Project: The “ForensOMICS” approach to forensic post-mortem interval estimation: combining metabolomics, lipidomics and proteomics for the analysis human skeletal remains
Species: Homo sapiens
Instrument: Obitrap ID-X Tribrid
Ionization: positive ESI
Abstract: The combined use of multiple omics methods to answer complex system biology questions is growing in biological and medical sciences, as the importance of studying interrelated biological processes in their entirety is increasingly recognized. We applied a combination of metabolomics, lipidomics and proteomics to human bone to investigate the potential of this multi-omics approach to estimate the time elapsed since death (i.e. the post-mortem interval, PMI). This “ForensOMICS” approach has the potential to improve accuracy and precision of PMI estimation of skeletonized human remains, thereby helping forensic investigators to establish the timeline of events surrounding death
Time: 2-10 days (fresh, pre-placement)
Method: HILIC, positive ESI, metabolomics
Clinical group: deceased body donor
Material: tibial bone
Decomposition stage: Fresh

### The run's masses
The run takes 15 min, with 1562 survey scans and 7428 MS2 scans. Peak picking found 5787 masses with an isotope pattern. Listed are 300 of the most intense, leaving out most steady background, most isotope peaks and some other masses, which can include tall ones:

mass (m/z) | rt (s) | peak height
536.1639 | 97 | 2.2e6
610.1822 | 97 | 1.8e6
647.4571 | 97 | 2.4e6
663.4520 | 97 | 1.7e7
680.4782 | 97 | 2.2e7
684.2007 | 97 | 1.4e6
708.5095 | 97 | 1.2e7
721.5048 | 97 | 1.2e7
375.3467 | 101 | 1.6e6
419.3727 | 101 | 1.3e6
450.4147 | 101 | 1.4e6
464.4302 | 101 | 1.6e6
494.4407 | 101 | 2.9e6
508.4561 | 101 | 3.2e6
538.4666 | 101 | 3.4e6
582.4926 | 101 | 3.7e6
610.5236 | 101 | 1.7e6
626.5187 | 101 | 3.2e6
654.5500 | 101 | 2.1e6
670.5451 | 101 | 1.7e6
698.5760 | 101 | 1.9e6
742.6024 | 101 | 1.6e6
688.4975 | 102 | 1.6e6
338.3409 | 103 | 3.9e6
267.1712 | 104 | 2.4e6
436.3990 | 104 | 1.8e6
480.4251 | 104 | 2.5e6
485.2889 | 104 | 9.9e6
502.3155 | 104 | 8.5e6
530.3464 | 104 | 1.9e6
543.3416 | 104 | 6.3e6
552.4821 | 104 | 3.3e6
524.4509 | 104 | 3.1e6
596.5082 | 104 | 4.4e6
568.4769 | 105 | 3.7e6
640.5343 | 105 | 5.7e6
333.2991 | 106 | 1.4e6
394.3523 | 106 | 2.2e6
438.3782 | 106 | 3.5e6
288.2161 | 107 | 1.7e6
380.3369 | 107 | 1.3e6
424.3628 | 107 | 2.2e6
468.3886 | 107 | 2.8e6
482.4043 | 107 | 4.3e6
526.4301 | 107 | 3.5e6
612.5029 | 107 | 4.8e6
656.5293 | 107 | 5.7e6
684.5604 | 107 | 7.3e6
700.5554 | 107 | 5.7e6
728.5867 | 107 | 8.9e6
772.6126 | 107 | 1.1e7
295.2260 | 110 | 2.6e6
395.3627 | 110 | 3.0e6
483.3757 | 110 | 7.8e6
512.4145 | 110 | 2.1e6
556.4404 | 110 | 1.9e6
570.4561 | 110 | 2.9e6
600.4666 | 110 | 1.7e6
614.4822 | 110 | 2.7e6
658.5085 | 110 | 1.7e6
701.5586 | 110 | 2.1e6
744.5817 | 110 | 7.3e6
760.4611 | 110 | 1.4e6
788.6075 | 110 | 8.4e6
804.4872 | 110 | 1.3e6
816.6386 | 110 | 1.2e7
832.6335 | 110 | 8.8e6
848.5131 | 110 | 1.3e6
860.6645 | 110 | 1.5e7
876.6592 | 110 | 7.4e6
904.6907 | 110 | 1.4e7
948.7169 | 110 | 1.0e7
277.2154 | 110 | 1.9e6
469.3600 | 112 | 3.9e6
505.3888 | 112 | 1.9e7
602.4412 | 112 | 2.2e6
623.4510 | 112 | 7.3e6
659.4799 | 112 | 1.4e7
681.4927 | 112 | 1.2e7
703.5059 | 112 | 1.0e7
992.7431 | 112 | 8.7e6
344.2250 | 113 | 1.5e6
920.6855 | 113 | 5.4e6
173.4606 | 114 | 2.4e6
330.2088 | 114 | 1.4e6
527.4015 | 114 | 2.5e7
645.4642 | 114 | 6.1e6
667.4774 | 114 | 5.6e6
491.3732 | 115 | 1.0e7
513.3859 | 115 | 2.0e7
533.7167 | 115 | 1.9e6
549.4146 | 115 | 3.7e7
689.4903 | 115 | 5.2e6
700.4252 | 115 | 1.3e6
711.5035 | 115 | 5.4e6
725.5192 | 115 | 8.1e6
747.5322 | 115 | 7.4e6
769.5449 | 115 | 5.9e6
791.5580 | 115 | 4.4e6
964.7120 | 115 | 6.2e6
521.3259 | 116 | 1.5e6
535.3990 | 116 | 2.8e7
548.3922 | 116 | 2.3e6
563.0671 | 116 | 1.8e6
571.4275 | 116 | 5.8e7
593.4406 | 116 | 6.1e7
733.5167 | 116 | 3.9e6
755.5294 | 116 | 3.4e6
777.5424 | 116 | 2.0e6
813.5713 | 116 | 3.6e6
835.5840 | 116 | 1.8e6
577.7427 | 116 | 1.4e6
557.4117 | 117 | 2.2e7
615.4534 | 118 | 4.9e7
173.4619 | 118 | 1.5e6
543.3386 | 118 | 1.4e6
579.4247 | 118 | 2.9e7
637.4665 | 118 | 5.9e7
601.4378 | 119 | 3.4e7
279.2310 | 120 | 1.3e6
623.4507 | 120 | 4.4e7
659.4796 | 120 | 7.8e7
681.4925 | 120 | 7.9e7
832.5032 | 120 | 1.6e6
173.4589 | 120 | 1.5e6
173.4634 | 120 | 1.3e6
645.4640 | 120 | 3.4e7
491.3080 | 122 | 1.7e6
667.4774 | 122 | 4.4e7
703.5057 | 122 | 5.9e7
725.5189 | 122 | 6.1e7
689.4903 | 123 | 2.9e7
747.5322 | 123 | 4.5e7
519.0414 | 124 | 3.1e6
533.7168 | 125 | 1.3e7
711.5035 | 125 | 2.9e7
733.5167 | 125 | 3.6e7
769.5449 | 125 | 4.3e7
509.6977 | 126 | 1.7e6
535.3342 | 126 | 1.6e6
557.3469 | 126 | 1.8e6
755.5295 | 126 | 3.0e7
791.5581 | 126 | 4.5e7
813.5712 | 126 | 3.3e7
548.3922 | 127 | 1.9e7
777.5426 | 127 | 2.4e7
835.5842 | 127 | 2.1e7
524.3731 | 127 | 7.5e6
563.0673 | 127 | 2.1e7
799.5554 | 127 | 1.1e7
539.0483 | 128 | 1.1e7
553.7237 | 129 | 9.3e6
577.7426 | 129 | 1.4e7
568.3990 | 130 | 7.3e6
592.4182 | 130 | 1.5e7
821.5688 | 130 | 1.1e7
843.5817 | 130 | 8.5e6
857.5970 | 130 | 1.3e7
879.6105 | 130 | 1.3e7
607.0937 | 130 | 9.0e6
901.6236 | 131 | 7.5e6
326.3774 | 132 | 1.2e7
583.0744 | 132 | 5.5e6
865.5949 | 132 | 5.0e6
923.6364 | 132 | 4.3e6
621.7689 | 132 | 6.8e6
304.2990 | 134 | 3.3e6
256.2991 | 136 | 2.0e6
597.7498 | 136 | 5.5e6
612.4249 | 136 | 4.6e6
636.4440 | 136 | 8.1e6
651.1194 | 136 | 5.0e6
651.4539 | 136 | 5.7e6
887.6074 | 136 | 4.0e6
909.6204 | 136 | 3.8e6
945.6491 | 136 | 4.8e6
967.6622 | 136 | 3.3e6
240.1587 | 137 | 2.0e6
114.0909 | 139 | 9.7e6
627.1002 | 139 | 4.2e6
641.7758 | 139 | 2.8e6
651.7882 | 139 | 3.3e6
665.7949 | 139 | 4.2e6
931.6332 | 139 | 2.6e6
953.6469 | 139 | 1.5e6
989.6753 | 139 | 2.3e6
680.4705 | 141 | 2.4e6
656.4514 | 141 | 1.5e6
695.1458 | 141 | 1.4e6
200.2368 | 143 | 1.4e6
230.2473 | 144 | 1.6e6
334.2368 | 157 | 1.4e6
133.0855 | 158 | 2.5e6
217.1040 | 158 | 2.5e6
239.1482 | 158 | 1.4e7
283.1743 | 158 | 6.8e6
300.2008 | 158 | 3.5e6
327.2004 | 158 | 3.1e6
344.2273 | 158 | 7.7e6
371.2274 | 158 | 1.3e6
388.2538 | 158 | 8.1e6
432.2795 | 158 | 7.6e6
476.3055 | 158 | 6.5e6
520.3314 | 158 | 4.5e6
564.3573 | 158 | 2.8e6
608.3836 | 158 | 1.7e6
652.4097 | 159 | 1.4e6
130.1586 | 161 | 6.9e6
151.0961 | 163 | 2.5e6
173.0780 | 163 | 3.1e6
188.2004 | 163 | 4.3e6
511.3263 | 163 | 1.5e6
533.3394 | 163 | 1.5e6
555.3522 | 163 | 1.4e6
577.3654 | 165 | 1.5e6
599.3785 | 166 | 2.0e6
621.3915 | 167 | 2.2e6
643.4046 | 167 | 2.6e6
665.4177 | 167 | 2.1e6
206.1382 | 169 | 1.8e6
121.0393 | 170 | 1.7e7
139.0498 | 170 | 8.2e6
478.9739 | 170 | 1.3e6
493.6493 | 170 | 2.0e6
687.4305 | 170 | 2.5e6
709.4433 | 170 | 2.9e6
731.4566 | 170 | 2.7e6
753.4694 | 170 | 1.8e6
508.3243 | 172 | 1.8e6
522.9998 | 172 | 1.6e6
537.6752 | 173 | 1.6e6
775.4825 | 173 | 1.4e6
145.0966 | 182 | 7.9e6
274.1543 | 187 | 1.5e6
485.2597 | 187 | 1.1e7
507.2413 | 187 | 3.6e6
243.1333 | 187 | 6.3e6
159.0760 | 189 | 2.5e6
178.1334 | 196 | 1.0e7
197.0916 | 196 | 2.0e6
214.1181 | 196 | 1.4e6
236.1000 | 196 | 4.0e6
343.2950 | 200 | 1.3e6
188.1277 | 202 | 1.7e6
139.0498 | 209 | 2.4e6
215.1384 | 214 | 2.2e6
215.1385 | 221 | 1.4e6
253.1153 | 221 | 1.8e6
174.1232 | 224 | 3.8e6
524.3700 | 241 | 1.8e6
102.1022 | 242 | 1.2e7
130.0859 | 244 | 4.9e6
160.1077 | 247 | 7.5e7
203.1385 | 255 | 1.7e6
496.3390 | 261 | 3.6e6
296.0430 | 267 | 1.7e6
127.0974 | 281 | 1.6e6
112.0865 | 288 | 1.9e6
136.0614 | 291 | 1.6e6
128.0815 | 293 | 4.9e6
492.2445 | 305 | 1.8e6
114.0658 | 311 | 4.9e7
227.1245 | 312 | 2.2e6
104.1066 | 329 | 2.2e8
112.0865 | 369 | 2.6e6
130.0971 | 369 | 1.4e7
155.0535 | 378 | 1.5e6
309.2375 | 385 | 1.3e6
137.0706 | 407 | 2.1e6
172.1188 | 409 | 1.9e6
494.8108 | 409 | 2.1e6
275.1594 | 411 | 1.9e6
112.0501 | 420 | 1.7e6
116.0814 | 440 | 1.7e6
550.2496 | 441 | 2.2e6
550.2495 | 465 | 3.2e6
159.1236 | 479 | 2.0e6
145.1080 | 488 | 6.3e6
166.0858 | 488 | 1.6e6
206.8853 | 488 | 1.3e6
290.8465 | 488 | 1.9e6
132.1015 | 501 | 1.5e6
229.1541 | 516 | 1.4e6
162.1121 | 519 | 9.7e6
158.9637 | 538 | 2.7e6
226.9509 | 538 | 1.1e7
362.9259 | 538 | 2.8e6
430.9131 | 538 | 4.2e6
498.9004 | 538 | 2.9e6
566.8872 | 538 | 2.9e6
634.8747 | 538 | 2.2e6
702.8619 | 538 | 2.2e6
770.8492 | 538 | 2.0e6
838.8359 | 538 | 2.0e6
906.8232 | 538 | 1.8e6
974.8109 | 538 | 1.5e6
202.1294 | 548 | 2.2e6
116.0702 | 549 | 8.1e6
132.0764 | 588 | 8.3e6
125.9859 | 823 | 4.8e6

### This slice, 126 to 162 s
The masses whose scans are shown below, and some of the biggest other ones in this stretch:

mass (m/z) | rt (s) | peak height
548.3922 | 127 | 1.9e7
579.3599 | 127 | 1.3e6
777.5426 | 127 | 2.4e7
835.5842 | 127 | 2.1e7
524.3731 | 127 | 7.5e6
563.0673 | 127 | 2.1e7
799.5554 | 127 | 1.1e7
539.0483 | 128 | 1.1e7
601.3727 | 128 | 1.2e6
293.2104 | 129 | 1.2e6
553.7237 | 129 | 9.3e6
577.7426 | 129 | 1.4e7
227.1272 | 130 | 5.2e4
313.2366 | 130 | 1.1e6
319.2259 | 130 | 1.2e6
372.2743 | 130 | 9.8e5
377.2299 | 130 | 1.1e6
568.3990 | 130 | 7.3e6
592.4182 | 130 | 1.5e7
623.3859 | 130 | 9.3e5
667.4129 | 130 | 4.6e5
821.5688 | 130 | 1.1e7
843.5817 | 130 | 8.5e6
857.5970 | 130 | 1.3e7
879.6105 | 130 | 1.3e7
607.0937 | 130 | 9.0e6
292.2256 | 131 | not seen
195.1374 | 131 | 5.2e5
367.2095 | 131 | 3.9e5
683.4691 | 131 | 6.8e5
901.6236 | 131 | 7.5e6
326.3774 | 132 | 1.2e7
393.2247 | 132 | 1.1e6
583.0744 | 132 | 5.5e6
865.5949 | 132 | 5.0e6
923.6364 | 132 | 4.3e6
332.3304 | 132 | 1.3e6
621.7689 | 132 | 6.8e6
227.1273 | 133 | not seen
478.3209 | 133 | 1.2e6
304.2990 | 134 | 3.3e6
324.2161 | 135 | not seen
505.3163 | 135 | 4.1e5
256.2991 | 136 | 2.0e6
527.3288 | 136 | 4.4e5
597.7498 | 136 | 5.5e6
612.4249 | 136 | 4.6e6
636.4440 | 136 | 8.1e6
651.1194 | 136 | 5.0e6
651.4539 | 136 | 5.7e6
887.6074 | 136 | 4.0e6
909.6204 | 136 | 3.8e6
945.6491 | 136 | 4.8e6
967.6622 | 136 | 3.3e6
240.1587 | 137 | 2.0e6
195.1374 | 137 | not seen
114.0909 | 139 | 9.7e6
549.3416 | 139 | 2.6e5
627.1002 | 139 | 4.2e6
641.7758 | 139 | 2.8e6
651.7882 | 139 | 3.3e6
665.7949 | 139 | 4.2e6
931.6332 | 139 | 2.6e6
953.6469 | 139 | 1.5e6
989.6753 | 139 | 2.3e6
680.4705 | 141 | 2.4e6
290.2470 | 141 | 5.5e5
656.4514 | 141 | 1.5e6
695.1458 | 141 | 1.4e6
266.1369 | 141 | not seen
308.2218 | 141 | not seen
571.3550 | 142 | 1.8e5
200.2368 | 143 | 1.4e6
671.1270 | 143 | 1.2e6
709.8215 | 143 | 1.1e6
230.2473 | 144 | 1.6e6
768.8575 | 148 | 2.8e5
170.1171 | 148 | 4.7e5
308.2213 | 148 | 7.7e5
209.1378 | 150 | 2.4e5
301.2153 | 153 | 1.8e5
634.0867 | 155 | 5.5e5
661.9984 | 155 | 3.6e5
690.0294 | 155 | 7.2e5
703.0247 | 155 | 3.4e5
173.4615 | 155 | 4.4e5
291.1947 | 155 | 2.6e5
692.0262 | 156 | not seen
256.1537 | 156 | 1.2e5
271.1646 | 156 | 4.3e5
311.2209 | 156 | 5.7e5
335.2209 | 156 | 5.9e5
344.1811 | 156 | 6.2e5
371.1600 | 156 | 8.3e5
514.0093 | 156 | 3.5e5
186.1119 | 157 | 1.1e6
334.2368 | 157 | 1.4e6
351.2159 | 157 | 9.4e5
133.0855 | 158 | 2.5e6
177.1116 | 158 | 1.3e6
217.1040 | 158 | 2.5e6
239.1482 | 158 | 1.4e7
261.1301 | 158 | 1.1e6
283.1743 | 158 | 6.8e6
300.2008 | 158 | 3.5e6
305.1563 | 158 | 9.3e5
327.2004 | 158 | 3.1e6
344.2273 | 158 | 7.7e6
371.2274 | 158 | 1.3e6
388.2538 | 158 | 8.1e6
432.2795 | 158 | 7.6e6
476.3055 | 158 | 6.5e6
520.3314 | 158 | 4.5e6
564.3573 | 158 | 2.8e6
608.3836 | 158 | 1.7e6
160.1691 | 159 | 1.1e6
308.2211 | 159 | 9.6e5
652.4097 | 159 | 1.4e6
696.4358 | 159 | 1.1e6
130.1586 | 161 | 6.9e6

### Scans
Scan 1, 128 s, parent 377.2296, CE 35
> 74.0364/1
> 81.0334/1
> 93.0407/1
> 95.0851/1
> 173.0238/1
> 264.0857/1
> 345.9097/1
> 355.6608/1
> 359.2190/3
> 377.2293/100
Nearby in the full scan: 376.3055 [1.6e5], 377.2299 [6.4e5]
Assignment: Composition C20H34NaO5+; not identified further. Another ion of the same compound would help confirm this.

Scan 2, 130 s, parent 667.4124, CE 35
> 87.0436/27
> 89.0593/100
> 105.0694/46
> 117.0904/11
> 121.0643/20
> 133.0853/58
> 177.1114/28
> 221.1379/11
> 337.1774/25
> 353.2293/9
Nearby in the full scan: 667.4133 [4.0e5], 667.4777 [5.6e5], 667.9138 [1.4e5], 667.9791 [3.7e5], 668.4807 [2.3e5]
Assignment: No formula scored well. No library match. The spectrum may be mixed.

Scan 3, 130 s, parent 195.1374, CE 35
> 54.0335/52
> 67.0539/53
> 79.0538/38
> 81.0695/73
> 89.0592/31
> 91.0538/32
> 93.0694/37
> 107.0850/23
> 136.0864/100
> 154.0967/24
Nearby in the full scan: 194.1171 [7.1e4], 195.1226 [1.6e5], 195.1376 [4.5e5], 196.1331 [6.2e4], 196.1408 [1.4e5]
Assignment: C12H19O2+; most likely C12H18O2 as [M+H]+. No structure assigned. Confidence 0.80.
Peak assignments: 107.0850 C8H11+ (C4H8O2 lost); 93.0694 C7H9+; 91.0538 C7H7+; 81.0695 C6H9+; 79.0538 C6H7+; 67.0539 C5H7+

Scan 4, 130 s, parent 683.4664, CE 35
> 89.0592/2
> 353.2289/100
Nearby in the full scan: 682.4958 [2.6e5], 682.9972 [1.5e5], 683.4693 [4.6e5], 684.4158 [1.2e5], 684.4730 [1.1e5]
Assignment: Ion formula probably C36H68NaO10+. Confidence 0.54.
Peak assignments: 353.2289 C18H34NaO5+

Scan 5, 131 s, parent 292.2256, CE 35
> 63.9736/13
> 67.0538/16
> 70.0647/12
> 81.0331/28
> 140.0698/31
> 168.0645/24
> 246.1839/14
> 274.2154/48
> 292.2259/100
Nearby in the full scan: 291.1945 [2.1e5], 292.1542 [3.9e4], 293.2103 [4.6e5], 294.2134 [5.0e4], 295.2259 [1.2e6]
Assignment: Ion formula probably C18H30NO2+. Confidence 0.51.
Peak assignments: 292.2259 precursor; 274.2154 C18H28NO+ (H2O lost); 246.1839 C16H24NO+ (C2H6O lost); 140.0698 C7H10NO2+; 81.0331 C5H5O+; 70.0647 C4H8N+; 67.0538 C5H7+

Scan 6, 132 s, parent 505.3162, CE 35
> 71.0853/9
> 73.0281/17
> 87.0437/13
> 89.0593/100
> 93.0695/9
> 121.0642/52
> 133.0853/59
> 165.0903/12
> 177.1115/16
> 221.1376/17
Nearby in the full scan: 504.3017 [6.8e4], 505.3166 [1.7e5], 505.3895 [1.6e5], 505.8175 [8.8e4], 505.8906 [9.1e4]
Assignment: Reads as multiply charged ion. Another ion of the same compound would help confirm this. Confidence 0.90. The spectrum may be mixed.

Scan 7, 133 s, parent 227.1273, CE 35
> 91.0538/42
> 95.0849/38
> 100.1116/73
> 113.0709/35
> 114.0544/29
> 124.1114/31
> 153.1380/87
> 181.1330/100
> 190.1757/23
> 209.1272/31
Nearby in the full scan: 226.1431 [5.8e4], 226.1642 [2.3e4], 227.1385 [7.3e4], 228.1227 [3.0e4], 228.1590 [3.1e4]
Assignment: Composition C12H19O4+; not identified further. This scan alone may not settle the call. Some main peaks are unassigned, so the spectrum may be mixed.

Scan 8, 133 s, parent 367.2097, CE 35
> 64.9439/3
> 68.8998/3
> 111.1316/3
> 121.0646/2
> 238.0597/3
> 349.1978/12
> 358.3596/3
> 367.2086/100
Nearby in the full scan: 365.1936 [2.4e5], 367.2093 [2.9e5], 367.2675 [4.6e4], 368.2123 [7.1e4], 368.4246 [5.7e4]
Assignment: Ion formula probably C20H31O6+. This scan alone may not settle the call.

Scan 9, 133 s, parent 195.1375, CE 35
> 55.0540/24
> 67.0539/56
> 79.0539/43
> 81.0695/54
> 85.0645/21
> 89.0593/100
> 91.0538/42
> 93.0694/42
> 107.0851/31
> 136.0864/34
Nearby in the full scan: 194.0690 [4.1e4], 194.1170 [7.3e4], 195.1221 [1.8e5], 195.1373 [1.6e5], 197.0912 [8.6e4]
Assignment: C12H19O2+; most likely C12H18O2 as [M+H]+. No structure assigned. Confidence 0.85. The spectrum may be mixed.
Peak assignments: 107.0851 C8H11+ (C4H8O2 lost); 93.0694 C7H9+; 91.0538 C7H7+; 85.0645 C5H9O+; 81.0695 C6H9+; 79.0539 C6H7+; 67.0539 C5H7+; 55.0540 C4H7+

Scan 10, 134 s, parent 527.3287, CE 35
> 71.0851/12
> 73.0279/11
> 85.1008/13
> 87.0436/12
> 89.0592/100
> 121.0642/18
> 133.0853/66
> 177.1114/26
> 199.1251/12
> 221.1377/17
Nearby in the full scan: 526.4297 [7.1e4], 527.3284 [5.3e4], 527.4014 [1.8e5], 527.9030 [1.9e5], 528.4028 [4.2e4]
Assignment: Reads as multiply charged ion. Another ion of the same compound would help confirm this. Confidence 0.90. The spectrum may be mixed.

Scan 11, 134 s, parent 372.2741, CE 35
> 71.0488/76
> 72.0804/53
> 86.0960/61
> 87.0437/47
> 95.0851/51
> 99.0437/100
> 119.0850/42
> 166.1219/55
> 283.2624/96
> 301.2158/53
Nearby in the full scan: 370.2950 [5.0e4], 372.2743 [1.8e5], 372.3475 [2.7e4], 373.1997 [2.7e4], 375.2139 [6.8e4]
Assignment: Tentative formulas, best first: C20H38NO5+, score 0.72. Assuming C20H38NO5+: assigned product ions: 301.2158 C20H29O2+, 283.2624 C18H35O2+, 166.1219 C10H16NO+, 119.0850 C9H11+, 99.0437 C5H7O2+, 95.0851 C7H11+, 87.0437 C4H7O2+, 71.0488 C4H7O+. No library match.

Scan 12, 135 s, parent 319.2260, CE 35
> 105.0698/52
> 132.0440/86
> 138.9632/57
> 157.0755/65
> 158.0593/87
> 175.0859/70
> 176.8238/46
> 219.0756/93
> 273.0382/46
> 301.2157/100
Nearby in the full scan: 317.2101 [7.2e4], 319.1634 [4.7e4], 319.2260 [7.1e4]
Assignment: Ion formula probably C20H31O3+. Some main peaks are unassigned, so the spectrum may be mixed.

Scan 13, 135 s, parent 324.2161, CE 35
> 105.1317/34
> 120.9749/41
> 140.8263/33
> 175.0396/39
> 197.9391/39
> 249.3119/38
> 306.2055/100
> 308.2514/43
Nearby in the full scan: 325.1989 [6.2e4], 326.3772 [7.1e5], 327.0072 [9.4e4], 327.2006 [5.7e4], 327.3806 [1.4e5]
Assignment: Composition C18H30NO4+; not identified further.

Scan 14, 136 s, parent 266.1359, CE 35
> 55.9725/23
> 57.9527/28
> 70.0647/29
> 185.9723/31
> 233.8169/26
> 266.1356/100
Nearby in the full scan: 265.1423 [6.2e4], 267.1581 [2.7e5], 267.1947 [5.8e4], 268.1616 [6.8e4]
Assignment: Composition C12H21NNaO4+; not identified further. Another ion of the same compound would help confirm this.

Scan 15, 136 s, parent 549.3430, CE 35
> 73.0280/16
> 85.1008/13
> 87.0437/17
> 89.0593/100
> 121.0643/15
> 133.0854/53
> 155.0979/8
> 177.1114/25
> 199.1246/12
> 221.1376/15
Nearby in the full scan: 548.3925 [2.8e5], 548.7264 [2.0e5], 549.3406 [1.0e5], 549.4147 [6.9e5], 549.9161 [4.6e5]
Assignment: No formula scored well. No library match. The spectrum may be mixed.

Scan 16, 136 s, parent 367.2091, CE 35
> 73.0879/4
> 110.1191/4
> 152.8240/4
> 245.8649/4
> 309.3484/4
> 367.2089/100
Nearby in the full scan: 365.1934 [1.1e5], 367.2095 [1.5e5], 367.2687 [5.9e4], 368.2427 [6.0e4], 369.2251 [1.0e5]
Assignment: Ion formula probably C18H32NaO6+. This scan alone may not settle the call.

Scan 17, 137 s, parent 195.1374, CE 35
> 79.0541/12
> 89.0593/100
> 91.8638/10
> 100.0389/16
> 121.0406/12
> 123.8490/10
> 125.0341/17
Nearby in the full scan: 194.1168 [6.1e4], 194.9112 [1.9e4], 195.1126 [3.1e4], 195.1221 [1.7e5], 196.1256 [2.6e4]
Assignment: C12H19O2+; most likely C12H18O2 as [M+H]+. No structure assigned. Confidence 0.87.
Peak assignments: 79.0541 C6H7+
Structure candidates for C12H18O2 [M+H]+, most likely first: 14% 5-phenylmethoxypentan-1-ol, OCCCCCOCc1ccccc1; 3% [(5E)-3,7-dimethylocta-1,5,7-trien-3-yl] acetate, C=CC(C)(CC=CC(=C)C)OC(C)=O; 3% 5,5-dimethyl-4,6-dioxatricyclo[7.2.1.02,8]dodec-10-ene, CC1(C)OCC2C3C=CC(C3)C2CO1; 80% not listed

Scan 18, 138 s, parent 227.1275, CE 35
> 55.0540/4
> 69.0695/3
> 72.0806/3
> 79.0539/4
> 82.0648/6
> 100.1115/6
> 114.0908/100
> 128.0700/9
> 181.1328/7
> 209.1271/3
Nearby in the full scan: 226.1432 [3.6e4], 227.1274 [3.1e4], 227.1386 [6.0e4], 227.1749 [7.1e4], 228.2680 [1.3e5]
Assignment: Ion formula probably C12H19O4+. This scan alone may not settle the call. Some main peaks are unassigned, so the spectrum may be mixed. The spectrum may be mixed.

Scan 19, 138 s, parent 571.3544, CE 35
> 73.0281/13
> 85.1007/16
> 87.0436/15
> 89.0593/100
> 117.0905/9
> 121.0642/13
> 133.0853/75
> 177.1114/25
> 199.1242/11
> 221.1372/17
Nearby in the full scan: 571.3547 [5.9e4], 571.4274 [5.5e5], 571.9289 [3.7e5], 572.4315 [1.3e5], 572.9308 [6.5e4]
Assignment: No formula scored well. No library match. The spectrum may be mixed.

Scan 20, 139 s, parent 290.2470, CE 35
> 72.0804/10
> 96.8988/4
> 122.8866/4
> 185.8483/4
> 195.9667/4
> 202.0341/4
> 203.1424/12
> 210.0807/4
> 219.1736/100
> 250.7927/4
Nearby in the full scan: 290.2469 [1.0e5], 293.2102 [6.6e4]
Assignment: C19H32NO+; most likely C19H31NO as [M+H]+. No structure assigned. This scan alone may not settle the call. Confidence 0.80.
Peak assignments: 219.1736 C15H23O+ (C4H9N lost); 203.1424 C14H19O+ (C5H13N lost); 72.0804 C4H10N+

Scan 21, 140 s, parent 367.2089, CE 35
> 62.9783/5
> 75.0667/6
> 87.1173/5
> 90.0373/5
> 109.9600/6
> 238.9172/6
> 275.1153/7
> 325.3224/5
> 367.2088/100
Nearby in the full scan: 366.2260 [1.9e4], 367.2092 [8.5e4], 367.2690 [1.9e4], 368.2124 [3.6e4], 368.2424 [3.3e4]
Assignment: Ion formula probably C18H32NaO6+. This scan alone may not settle the call.

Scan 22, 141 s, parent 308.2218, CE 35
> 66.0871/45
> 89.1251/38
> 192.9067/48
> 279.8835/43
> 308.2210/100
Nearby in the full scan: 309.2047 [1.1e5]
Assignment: Composition C18H30NO3+; not identified further. This scan alone may not settle the call. Some main peaks are unassigned, so the spectrum may be mixed.

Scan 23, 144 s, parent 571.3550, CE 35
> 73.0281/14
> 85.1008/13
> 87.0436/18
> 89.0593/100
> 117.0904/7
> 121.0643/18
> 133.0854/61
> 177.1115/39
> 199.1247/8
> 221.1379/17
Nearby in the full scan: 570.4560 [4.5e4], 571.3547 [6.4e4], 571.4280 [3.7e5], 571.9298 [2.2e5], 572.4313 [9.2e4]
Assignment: No formula scored well. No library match. The spectrum may be mixed.

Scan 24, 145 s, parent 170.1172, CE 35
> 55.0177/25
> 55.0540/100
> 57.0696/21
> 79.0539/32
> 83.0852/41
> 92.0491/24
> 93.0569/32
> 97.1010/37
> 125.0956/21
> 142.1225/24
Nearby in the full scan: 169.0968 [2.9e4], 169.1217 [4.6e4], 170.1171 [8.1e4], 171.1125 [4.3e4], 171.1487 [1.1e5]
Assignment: C9H16NO2+; most likely C9H15NO2 as [M+H]+. No structure assigned. Confidence 0.70.
Peak assignments: 142.1225 C8H16NO+ (CO lost); 125.0956 C8H13O+ (CH3NO lost); 97.1010 C7H13+ (C2H3NO2 lost); 93.0569 C6H7N+•; 92.0491 C6H6N+; 83.0852 C6H11+ (C3H5NO2 lost); 79.0539 C6H7+ (C3H9NO2 lost); 57.0696 C4H9+; 55.0540 C4H7+; 55.0177 C3H3O+
Structure candidates for C9H15NO2 [M+H]+, most likely first: 16% 3-butylpiperidine-2,6-dione, CCCCC1CCC(=O)NC1=O; 4% Piperidione, CCC1(CC)C(=O)CCNC1=O; 80% not listed

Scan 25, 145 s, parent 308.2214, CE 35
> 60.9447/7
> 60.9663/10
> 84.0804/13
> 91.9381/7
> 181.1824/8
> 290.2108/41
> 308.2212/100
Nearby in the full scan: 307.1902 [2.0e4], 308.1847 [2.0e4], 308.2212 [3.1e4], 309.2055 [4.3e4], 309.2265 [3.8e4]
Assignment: Losses from the precursor: H2O to 290.2108. No formula scored well. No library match.

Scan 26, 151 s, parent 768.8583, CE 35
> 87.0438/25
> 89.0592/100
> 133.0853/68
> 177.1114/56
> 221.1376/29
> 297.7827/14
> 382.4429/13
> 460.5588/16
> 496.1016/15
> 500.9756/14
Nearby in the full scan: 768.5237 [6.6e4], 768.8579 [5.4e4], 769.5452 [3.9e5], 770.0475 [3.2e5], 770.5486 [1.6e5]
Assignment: No formula scored well. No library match. The spectrum may be mixed.

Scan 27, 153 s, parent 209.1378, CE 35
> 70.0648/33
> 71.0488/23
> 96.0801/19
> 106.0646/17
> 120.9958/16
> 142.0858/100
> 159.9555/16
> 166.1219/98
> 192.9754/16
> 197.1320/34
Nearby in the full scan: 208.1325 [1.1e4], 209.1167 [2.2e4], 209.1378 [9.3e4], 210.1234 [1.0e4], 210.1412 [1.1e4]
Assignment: No formula scored well. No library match.

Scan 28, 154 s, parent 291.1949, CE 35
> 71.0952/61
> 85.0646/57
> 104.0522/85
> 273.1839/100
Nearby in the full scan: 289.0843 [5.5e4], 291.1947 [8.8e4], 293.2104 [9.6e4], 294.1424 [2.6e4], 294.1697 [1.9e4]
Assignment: C18H27O3+; most likely C18H26O3 as [M+H]+. No structure assigned. Confidence 0.78.
Peak assignments: 273.1839 C18H25O2+ (H2O lost); 85.0646 C5H9O+
Structure candidates for C18H26O3 [M+H]+, most likely first: 11% oxabolone, CC12CCC3C4CCC(=O)C(O)=C4CCC3C1CCC2O; 89% not listed

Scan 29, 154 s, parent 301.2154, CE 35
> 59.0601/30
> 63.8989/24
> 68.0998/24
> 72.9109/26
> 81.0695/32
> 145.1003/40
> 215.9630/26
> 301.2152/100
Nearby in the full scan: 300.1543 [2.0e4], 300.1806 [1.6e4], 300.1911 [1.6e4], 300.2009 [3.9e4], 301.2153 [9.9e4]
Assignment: Ion formula probably C20H29O2+.

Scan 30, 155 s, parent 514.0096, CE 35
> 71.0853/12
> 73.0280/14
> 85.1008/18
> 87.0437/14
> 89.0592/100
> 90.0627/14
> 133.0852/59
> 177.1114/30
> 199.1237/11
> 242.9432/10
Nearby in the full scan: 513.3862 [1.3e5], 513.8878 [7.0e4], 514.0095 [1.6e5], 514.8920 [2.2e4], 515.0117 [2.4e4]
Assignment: Tentative formulas, best first: C13H17NNaO17S+, score 0.24. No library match. The spectrum may be mixed.

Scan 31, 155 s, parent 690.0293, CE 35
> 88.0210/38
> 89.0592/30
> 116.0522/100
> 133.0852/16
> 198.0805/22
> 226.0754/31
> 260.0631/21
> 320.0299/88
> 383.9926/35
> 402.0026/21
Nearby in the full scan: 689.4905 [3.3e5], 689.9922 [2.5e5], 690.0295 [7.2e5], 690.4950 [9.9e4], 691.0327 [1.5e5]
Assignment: No formula scored well. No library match.

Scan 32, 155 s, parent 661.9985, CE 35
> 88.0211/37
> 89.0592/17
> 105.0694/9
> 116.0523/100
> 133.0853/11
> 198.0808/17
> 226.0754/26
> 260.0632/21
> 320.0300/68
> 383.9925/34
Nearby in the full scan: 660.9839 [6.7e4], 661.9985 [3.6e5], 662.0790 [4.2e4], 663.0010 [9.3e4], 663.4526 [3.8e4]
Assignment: No formula scored well. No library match.

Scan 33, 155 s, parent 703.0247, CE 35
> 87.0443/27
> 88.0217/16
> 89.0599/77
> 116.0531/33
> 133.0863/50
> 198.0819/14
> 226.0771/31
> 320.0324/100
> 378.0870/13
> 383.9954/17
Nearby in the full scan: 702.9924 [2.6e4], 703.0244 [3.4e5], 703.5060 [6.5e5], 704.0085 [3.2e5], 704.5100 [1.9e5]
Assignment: No formula scored well. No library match. The spectrum may be mixed.

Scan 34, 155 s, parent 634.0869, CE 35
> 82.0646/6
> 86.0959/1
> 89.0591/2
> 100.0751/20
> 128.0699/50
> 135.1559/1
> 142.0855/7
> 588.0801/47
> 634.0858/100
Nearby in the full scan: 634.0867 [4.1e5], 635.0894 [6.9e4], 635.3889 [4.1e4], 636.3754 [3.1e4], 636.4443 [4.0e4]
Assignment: Losses from the precursor: CH2O2 to 588.0801. Tentative formulas, best first: C23H24NO20+, score 0.89. Assuming C23H24NO20+: assigned product ions: 588.0801 C22H22NO18+, 142.0855 C7H12NO2+, 128.0699 C6H10NO2+, 100.0751 C5H10NO+, 82.0646 C5H8N+. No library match.

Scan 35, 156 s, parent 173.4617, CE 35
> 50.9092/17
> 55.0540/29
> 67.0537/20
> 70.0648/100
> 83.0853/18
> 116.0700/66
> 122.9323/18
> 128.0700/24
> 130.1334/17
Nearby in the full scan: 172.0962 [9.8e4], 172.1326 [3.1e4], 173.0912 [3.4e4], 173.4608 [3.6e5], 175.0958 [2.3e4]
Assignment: No formula scored well. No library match.

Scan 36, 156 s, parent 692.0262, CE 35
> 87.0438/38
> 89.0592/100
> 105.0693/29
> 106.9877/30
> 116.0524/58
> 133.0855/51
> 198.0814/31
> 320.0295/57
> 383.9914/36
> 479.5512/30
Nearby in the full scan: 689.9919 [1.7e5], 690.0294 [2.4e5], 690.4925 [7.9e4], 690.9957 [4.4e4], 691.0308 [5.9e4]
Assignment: No formula scored well. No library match.

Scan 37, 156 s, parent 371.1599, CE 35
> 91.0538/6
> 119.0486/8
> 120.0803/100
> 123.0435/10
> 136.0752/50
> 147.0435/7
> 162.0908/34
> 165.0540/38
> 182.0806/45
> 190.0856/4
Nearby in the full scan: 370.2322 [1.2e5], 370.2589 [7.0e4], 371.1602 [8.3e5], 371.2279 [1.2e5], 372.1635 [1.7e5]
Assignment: Tentatively CC(=O)NC(Cc1ccccc1)C(=O)NC(Cc1ccc(O)cc1)C(=O)O or a related isomer (C20H22N2O5, [M+H]+). Confidence 0.68.
Peak assignments: 182.0806 C9H12NO3+; 165.0540 C9H9O3+; 162.0908 C10H12NO+; 147.0435 C9H7O2+; 136.0752 C8H10NO+; 123.0435 C7H7O2+; 120.0803 C8H10N+; 119.0486 C8H7O+; 91.0538 C7H7+

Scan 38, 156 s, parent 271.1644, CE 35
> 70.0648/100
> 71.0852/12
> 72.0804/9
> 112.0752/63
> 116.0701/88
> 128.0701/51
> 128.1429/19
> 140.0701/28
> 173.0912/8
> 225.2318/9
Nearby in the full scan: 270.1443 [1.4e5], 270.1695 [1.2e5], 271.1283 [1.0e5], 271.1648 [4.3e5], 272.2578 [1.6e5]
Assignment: Tentatively 1-[2-(hexanoylamino)acetyl]pyrrolidine-2-carboxylic acid, CCCCCC(=O)NCC(=O)N1CCCC1C(=O)O or a related isomer (C13H22N2O4, [M+H]+). Confidence 0.50.
Peak assignments: 173.0912 C7H13N2O3+ (C6H10O lost); 140.0701 C7H10NO2+; 128.1429 C8H18N+; 128.0701 C6H10NO2+; 116.0701 C5H10NO2+; 112.0752 C6H10NO+; 72.0804 C4H10N+; 71.0852 C5H11+; 70.0648 C4H8N+

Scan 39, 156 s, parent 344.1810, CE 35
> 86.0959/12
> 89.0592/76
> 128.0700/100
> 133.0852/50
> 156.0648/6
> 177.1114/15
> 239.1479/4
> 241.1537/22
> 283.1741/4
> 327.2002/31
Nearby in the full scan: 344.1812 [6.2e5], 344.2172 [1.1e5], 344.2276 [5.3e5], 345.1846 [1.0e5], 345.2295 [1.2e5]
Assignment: Ion formula probably C15H26N3O6+. Confidence 0.69. The spectrum may be mixed.
Peak assignments: 241.1537 C12H21N2O3+; 177.1114 C8H17O4+; 156.0648 C7H10NO3+; 133.0852 C6H13O3+; 128.0700 C6H10NO2+; 89.0592 C4H9O2+; 86.0959 C5H12N+

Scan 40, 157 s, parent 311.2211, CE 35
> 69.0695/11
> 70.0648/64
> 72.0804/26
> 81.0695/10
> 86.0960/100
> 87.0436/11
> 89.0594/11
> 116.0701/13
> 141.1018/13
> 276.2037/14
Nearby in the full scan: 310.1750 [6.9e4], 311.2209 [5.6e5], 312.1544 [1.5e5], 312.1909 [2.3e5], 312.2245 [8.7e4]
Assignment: No formula scored well. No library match.

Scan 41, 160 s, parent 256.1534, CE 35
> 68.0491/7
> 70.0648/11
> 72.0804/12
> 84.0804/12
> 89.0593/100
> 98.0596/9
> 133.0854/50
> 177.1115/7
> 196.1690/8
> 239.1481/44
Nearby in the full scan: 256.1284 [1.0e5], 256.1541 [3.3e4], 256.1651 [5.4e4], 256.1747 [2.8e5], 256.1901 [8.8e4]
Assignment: Composition C13H22NO4+; not identified further. This scan alone may not settle the call. Confidence 0.94. The spectrum may be mixed.
Peak assignments: 177.1115 C8H17O4+ (C5H5N lost); 133.0854 C6H13O3+; 98.0596 C5H8NO+; 89.0593 C4H9O2+; 84.0804 C5H10N+; 72.0804 C4H10N+; 70.0648 C4H8N+; 68.0491 C4H6N+

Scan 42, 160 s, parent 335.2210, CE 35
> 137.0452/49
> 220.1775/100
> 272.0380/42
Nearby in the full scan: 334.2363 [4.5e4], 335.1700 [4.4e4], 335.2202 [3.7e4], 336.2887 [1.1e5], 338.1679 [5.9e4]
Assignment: Ion formula probably C20H31O4+. Some main peaks are unassigned, so the spectrum may be mixed. The spectrum may be mixed.

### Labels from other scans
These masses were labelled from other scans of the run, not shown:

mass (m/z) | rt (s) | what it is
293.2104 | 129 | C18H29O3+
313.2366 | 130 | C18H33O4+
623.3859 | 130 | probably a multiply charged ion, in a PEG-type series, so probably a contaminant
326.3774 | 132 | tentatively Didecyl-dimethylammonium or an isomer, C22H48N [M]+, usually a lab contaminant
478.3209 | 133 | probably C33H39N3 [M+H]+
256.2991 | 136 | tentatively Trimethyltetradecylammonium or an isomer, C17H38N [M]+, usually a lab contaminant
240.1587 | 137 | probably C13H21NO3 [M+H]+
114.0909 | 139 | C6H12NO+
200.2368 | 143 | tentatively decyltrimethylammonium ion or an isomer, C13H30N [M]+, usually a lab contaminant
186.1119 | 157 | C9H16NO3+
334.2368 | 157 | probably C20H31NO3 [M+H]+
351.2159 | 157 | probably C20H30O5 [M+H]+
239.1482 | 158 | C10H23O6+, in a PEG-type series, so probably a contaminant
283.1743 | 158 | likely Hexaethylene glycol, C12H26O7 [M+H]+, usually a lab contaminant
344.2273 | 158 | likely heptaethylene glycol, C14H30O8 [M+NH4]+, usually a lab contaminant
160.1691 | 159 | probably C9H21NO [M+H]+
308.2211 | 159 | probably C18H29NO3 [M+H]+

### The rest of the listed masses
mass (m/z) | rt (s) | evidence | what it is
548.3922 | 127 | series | likely a PEG-type polymer or detergent, in a series with steps of C2H4O
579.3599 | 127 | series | likely a PEG-type polymer or detergent, in a series with steps of C2H4O
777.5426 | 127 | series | likely a PEG-type polymer or detergent, in a series with steps of C2H4O
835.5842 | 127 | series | likely a PEG-type polymer or detergent, in a series with steps of C2H4O
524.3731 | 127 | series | likely a PEG-type polymer or detergent, in a series with steps of C2H4O
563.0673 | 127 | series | likely a PEG-type polymer or detergent, in a series with steps of C2H4O
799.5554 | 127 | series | likely a PEG-type polymer or detergent, in a series with steps of C2H4O
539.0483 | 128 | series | likely a PEG-type polymer or detergent, in a series with steps of C2H4O
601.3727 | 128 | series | likely a PEG-type polymer or detergent, in a series with steps of C2H4O
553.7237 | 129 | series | likely a PEG-type polymer or detergent, in a series with steps of C2H4O
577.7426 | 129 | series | likely a PEG-type polymer or detergent, in a series with steps of C2H4O
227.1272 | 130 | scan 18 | tentatively C12H19O4+ (the spectrum may be mixed)
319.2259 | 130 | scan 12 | tentatively C20H31O3+ (the spectrum may be mixed)
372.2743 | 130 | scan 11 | unknown
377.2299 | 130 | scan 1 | probably C20H34NaO5+
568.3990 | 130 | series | likely a PEG-type polymer or detergent, in a series with steps of C2H4O
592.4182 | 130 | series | likely a PEG-type polymer or detergent, in a series with steps of C2H4O
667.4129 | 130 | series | likely a PEG-type polymer or detergent, in a series with steps of C2H4O
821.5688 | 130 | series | likely a PEG-type polymer or detergent, in a series with steps of C2H4O
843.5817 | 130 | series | likely a PEG-type polymer or detergent, in a series with steps of C2H4O
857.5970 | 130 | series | likely a PEG-type polymer or detergent, in a series with steps of C2H4O
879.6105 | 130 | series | likely a PEG-type polymer or detergent, in a series with steps of C2H4O
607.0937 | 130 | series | likely a PEG-type polymer or detergent, in a series with steps of C2H4O
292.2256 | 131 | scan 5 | tentatively C18H30NO2+ (not in the survey scan, so doubtful)
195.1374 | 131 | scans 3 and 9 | probably C12H18O2 [M+H]+
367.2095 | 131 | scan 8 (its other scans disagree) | tentatively C20H31O6+
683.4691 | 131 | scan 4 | tentatively C36H68NaO10+
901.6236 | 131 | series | likely a PEG-type polymer or detergent, in a series with steps of C2H4O
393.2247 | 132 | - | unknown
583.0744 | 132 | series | likely a PEG-type polymer or detergent, in a series with steps of C2H4O
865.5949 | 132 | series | likely a PEG-type polymer or detergent, in a series with steps of C2H4O
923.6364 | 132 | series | likely a PEG-type polymer or detergent, in a series with steps of C2H4O
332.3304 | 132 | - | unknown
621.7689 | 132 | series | likely a PEG-type polymer or detergent, in a series with steps of C2H4O
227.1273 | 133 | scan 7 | probably C12H19O4+ (the spectrum may be mixed) (not in the survey scan, so doubtful)
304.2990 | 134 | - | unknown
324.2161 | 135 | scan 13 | probably C18H30NO4+ (not in the survey scan, so doubtful)
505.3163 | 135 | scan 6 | probably a multiply charged ion, in a PEG-type series, so probably a contaminant
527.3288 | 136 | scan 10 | probably a multiply charged ion, in a PEG-type series, so probably a contaminant
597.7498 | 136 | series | likely a PEG-type polymer or detergent, in a series with steps of C2H4O
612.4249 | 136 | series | likely a PEG-type polymer or detergent, in a series with steps of C2H4O
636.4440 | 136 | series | likely a PEG-type polymer or detergent, in a series with steps of C2H4O
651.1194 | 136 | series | likely a PEG-type polymer or detergent, in a series with steps of C2H4O
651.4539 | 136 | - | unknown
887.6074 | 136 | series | likely a PEG-type polymer or detergent, in a series with steps of C2H4O
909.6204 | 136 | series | likely a PEG-type polymer or detergent, in a series with steps of C2H4O
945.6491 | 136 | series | likely a PEG-type polymer or detergent, in a series with steps of C2H4O
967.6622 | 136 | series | likely a PEG-type polymer or detergent, in a series with steps of C2H4O
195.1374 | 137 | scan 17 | probably C12H18O2 [M+H]+ (not in the survey scan, so doubtful)
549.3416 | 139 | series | likely a PEG-type polymer or detergent, in a series with steps of C2H4O
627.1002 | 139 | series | likely a PEG-type polymer or detergent, in a series with steps of C2H4O
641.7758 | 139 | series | likely a PEG-type polymer or detergent, in a series with steps of C2H4O
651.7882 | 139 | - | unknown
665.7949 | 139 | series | likely a PEG-type polymer or detergent, in a series with steps of C2H4O
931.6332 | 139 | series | likely a PEG-type polymer or detergent, in a series with steps of C2H4O
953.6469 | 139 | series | likely a PEG-type polymer or detergent, in a series with steps of C2H4O
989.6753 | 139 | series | likely a PEG-type polymer or detergent, in a series with steps of C2H4O
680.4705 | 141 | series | likely a PEG-type polymer or detergent, in a series with steps of C2H4O
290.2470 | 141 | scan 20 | probably C19H31NO [M+H]+
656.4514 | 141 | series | likely a PEG-type polymer or detergent, in a series with steps of C2H4O
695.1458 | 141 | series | likely a PEG-type polymer or detergent, in a series with steps of C2H4O
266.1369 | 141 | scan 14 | probably C12H21NNaO4+ (not in the survey scan, so doubtful)
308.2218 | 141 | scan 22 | probably C18H30NO3+ (the spectrum may be mixed) (not in the survey scan, so doubtful)
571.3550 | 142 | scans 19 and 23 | unknown
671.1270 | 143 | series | likely a PEG-type polymer or detergent, in a series with steps of C2H4O
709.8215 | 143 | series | likely a PEG-type polymer or detergent, in a series with steps of C2H4O
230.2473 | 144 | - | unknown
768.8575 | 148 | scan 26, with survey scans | probably an isotope peak of 768.5233
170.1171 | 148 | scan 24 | probably C9H15NO2 [M+H]+
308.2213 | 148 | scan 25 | unknown
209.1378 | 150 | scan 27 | unknown
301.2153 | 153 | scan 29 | tentatively C20H29O2+
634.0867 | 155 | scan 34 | unknown
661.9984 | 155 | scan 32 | unknown
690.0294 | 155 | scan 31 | unknown
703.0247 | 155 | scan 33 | unknown
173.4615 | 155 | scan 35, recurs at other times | unknown (perhaps background, or a peak's tail)
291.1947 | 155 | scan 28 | probably C18H26O3 [M+H]+, in a PEG-type series, so probably a contaminant
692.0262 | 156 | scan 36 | unknown
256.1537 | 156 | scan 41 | probably C13H22NO4+ (the spectrum may be mixed)
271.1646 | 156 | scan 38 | tentatively 1-[2-(hexanoylamino)acetyl]pyrrolidine-2-carboxylic acid or an isomer, C13H22N2O4 [M+H]+
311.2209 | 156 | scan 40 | unknown
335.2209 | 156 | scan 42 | tentatively C20H31O4+ (the spectrum may be mixed), in a PEG-type series, so probably a contaminant
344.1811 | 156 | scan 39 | tentatively C15H26N3O6+ (the spectrum may be mixed)
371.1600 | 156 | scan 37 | tentatively CC(=O)NC(Cc1ccccc1)C(=O)NC(Cc1ccc(O)cc1)C(=O)O or an isomer, C20H22N2O5 [M+H]+
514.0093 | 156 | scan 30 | unknown
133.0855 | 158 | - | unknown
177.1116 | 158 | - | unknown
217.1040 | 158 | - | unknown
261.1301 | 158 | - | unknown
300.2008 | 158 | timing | probably [M+NH4]+ of the molecule that gives 283.1743 (likely Hexaethylene glycol), usually a lab contaminant
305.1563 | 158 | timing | probably [M+Na]+ of the molecule that gives 283.1743 (likely Hexaethylene glycol), usually a lab contaminant
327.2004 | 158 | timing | probably [M+H]+ of the molecule that gives 344.2273 (likely heptaethylene glycol), usually a lab contaminant
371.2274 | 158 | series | likely a PEG-type polymer or detergent, in a series with steps of C2H4O
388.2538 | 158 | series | likely a PEG-type polymer or detergent, in a series with steps of C2H4O
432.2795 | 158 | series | likely a PEG-type polymer or detergent, in a series with steps of C2H4O
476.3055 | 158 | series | likely a PEG-type polymer or detergent, in a series with steps of C2H4O
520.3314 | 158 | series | likely a PEG-type polymer or detergent, in a series with steps of C2H4O
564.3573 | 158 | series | likely a PEG-type polymer or detergent, in a series with steps of C2H4O
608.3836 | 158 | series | likely a PEG-type polymer or detergent, in a series with steps of C2H4O
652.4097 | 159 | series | likely a PEG-type polymer or detergent, in a series with steps of C2H4O
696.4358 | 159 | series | likely a PEG-type polymer or detergent, in a series with steps of C2H4O
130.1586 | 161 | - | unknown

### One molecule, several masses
- At 158 s, 2 masses probably come from one molecule, likely heptaethylene glycol (C14H30O8), usually a lab contaminant: 344.2273 [M+NH4]+ and 327.2004 [M+H]+.
- At 158 s, 3 masses probably come from one molecule, likely Hexaethylene glycol (C12H26O7), usually a lab contaminant: 283.1743 [M+H]+, 305.1563 [M+Na]+ and 300.2008 [M+NH4]+.